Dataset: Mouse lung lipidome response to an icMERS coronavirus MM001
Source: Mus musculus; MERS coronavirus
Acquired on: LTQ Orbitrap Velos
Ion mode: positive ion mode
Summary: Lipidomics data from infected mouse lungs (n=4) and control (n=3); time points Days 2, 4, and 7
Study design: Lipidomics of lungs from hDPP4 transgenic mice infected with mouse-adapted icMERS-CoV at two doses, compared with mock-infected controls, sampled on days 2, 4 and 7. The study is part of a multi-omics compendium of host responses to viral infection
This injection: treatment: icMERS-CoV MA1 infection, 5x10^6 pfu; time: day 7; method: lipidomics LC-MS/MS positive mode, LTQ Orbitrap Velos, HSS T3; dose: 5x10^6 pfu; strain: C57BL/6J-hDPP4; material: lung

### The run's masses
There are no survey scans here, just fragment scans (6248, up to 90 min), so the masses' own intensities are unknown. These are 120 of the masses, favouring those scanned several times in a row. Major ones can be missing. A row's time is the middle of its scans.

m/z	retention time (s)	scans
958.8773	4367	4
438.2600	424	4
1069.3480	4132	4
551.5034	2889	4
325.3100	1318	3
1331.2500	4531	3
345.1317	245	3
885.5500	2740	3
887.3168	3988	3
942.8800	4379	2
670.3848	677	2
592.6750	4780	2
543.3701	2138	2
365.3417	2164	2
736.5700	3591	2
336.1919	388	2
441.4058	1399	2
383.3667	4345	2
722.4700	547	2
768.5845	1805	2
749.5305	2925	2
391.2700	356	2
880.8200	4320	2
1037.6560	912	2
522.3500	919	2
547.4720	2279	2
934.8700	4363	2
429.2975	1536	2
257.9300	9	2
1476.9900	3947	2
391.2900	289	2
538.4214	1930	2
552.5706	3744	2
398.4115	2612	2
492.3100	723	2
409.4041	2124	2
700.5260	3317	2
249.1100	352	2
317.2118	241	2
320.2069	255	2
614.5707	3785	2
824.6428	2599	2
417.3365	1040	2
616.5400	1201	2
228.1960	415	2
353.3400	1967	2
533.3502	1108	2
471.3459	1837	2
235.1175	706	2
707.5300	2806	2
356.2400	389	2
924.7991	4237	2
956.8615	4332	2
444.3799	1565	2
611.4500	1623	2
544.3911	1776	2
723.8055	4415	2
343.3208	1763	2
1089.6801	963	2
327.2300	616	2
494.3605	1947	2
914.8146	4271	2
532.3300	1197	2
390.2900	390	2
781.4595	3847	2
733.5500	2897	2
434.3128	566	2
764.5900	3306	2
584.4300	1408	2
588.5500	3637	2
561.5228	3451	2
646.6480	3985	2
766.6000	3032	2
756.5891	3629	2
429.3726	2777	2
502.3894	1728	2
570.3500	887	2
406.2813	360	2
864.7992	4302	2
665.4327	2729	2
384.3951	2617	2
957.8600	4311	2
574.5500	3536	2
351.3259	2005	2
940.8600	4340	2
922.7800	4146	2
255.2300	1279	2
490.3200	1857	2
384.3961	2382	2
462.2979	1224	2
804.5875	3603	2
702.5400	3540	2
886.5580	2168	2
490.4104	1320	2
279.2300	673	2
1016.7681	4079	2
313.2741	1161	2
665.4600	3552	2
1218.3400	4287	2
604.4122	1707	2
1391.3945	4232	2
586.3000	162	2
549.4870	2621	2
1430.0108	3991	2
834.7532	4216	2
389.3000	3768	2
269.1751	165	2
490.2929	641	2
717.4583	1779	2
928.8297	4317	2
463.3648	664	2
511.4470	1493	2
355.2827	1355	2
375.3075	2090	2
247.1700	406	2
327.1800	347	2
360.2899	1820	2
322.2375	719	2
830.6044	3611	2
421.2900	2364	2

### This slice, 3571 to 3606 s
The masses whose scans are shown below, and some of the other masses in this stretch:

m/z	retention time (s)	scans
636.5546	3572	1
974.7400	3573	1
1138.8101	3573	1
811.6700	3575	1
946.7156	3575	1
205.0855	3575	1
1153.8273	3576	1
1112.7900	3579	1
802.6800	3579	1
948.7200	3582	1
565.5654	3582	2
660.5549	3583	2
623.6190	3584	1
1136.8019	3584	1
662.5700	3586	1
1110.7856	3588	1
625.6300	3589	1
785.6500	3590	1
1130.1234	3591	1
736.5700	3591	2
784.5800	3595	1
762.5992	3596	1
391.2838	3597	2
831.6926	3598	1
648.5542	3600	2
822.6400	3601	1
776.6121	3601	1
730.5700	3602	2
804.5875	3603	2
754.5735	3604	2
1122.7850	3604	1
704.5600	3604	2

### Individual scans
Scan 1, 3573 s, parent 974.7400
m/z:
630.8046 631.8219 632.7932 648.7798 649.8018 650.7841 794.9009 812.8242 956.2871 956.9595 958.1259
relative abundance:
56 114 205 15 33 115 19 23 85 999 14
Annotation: Tentative composition C54H102NO13+. What was isolated is the M+2 isotope of that ion.

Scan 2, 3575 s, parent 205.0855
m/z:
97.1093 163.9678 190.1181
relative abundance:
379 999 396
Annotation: Tentative composition C12H13O3+.

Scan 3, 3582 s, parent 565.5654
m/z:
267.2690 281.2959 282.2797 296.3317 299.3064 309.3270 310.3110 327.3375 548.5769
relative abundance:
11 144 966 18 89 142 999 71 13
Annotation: Likely N-[2-(hexadecanoylamino)ethyl]octadecanamide, CCCCCCCCCCCCCCCCCC(=O)NCCNC(=O)CCCCCCCCCCCCCCC or a close isomer (C36H72N2O2, [M+H]+). (p = 0.73).
Assigned peaks: 281.2959 = C18H37N2+; 282.2797 = C18H36NO+; 299.3064 = C18H39N2O+; 309.3270 = C20H41N2+; 310.3110 = C20H40NO+; 327.3375 = C20H43N2O+

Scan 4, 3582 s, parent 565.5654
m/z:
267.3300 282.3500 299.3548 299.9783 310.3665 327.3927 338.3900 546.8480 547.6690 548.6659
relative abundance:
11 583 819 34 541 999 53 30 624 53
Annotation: The ion is C36H73N2O2+. A better scan would help confirm this. Some main peaks are unassigned, so the spectrum may be mixed.

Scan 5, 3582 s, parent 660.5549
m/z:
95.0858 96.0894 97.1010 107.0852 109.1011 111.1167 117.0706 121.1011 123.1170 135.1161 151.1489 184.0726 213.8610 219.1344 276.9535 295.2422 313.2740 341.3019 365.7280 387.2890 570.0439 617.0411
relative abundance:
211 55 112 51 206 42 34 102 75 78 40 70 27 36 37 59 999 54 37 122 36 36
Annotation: Tentative composition C41H74NO5+.
Assigned peaks: 95.0858 = C7H11+; 97.1010 = C7H13+; 107.0852 = C8H11+; 109.1011 = C8H13+; 111.1167 = C8H15+; 121.1011 = C9H13+; 123.1170 = C9H15+; 135.1161 = C10H15+; 151.1489 = C11H19+; 295.2422 = C22H31+; 313.2740 = C19H37O3+; 387.2890 = C25H39O3+

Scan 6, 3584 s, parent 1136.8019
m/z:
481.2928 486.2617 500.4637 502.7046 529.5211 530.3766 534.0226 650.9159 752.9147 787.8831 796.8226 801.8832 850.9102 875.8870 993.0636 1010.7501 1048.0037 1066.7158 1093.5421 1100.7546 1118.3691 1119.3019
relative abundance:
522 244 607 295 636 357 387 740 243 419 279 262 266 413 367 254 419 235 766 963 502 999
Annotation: No confident formula. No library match.

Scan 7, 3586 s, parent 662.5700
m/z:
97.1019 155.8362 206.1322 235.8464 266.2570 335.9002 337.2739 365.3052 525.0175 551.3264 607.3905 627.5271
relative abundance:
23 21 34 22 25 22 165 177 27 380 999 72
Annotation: Tentative composition C41H76NO5+. Some main peaks are unassigned, so the spectrum may be mixed.

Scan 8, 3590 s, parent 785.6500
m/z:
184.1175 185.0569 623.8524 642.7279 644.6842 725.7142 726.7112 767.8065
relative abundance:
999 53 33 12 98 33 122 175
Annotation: Tentative composition C45H90N2O6P+. Some main peaks are unassigned, so the spectrum may be mixed.

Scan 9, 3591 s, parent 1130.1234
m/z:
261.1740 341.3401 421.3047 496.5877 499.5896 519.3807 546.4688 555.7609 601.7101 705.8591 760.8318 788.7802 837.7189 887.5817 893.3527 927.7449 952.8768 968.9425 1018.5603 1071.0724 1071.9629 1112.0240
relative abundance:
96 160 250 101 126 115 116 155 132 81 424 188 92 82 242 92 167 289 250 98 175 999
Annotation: Tentative composition C72H145N4O4+. Another ion of the same compound would help confirm this. Some main peaks are unassigned, so the spectrum may be mixed.

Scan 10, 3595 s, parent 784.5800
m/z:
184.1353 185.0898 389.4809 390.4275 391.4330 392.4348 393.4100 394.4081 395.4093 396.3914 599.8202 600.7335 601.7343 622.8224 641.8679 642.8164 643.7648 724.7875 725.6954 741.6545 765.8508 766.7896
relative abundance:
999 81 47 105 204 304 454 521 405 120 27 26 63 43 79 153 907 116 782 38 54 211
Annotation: Tentative composition C42H84NNaO8P+. Another ion of the same compound would help confirm this.

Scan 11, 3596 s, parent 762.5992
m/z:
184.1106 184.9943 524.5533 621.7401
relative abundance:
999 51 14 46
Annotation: Tentative composition C42H85NO8P+. (p = 0.88).
Assigned peaks: 184.1106 = C6H19NO3P+

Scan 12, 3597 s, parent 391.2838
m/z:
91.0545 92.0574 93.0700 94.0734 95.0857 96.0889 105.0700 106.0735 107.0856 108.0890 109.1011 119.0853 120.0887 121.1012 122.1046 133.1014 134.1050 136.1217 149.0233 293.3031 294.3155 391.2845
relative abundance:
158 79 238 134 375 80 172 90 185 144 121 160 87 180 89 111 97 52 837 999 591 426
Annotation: Tentative composition C24H39O4+. (p = 0.66).
Assigned peaks: 91.0545 = C7H7+; 93.0700 = C7H9+; 95.0857 = C7H11+; 105.0700 = C8H9+; 107.0856 = C8H11+; 109.1011 = C8H13+; 119.0853 = C9H11+; 121.1012 = C9H13+; 133.1014 = C10H13+; 149.0233 = C8H5O3+; 391.2845 = C24H39O4+ (precursor)

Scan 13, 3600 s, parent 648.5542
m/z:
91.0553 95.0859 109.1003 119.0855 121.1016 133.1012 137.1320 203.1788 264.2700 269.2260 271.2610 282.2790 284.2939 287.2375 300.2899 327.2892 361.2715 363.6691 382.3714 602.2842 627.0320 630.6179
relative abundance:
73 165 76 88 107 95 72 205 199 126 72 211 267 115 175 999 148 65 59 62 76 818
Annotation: Low-mass fragments fit 133.1012 C10H13+, 121.1016 C9H13+, 119.0855 C9H11+, 95.0859 C7H11+, 91.0553 C7H7+. No confident formula. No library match.

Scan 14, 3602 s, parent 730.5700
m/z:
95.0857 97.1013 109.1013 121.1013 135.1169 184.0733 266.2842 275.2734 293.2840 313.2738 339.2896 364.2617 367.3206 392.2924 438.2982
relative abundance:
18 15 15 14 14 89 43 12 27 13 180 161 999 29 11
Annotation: The ion is C41H81NO7P+. (p = 0.99).
Assigned peaks: 184.0733 = C5H15NO4P+; 266.2842 = C18H36N+; 339.2896 = C21H39O3+; 367.3206 = C23H43O3+

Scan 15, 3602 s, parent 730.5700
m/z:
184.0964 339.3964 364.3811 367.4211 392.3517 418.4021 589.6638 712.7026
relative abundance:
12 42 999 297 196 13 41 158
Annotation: The ion is C41H81NO7P+. A better scan would help confirm this. Some main peaks are unassigned, so the spectrum may be mixed.

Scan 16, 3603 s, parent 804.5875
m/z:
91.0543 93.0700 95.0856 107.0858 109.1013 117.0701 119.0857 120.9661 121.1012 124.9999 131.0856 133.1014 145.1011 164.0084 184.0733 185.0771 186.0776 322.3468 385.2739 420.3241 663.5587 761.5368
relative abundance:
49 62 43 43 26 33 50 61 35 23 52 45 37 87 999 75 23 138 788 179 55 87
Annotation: The ion is C47H83NO7P+. (p = 1.00).
Assigned peaks: 91.0543 = C7H7+; 93.0700 = C7H9+; 95.0856 = C7H11+; 107.0858 = C8H11+; 119.0857 = C9H11+; 131.0856 = C10H11+; 133.1014 = C10H13+; 184.0733 = C5H15NO4P+; 322.3468 = C22H44N+

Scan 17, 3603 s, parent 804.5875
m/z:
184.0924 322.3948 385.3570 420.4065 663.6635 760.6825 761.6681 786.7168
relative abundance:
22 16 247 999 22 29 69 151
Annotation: The ion is C47H83NO7P+. A better scan would help confirm this. Some main peaks are unassigned, so the spectrum may be mixed.

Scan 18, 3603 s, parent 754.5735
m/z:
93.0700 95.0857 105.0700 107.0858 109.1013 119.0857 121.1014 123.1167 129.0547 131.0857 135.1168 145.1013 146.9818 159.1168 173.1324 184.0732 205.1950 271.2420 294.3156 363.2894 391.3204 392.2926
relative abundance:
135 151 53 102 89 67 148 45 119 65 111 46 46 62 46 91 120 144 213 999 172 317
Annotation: The ion is C43H81NO7P+. (p = 1.00).
Assigned peaks: 93.0700 = C7H9+; 95.0857 = C7H11+; 105.0700 = C8H9+; 107.0858 = C8H11+; 109.1013 = C8H13+; 119.0857 = C9H11+; 121.1014 = C9H13+; 123.1167 = C9H15+; 129.0547 = C6H9O3+; 131.0857 = C10H11+; 135.1168 = C10H15+; 145.1013 = C11H13+; 159.1168 = C12H15+; 173.1324 = C13H17+; 184.0732 = C5H15NO4P+; 205.1950 = C15H25+; 271.2420 = C20H31+; 294.3156 = C20H40N+; 363.2894 = C23H39O3+; 391.3204 = C25H43O3+

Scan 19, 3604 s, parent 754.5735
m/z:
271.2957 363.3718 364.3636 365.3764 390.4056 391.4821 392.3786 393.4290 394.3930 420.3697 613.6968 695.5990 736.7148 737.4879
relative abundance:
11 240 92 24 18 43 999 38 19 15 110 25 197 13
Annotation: The ion is C43H81NO7P+. A better scan would help confirm this. Some main peaks are unassigned, so the spectrum may be mixed.

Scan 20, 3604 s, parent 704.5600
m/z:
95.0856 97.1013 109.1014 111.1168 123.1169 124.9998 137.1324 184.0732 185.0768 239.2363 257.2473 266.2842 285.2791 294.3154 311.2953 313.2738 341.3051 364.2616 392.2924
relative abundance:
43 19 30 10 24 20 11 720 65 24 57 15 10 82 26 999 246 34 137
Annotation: Lipid: PC O-31:1 (C39H78NO7P, [M+H]+).
Assigned peaks: 95.0856 = C7H11+; 184.0732 = C5H15NO4P+; 257.2473 = C16H33O2+; 294.3154 = C20H40N+; 313.2738 = C19H37O3+; 341.3051 = C21H41O3+; 392.2924 = C20H43NO4P+

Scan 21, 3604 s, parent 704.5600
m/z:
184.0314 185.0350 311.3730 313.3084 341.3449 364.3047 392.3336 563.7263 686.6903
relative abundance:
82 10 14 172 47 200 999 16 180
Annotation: The ion is C39H79NO7P+. A better scan would help confirm this.

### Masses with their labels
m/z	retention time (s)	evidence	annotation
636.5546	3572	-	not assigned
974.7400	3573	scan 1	perhaps an isotope peak of C54H102NO13+
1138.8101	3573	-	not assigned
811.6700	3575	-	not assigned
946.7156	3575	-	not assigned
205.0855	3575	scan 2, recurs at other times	tentatively C12H13O3+ (perhaps background, or a peak's tail)
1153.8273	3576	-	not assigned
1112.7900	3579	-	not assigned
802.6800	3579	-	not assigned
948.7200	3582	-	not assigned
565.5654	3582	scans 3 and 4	likely N-[2-(hexadecanoylamino)ethyl]octadecanamide or an isomer, C36H72N2O2 [M+H]+, usually a lab contaminant
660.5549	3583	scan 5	tentatively C41H74NO5+
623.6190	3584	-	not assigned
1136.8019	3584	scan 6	not assigned
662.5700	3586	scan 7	tentatively C41H76NO5+ (the spectrum may be mixed)
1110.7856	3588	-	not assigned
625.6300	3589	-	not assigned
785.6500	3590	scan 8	tentatively C45H90N2O6P+ (the spectrum may be mixed)
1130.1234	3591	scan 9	tentatively C72H145N4O4+ (the spectrum may be mixed)
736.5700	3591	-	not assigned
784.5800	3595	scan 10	tentatively C42H84NNaO8P+
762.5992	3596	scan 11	tentatively C42H85NO8P+
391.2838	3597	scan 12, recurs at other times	tentatively C24H39O4+ (perhaps background, or a peak's tail)
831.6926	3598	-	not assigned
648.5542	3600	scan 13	not assigned
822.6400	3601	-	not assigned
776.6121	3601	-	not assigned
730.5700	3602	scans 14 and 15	C41H81NO7P+
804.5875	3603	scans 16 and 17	C47H83NO7P+
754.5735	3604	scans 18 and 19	C43H81NO7P+
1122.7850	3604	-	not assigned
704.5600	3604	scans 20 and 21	PC O-31:1, C39H78NO7P [M+H]+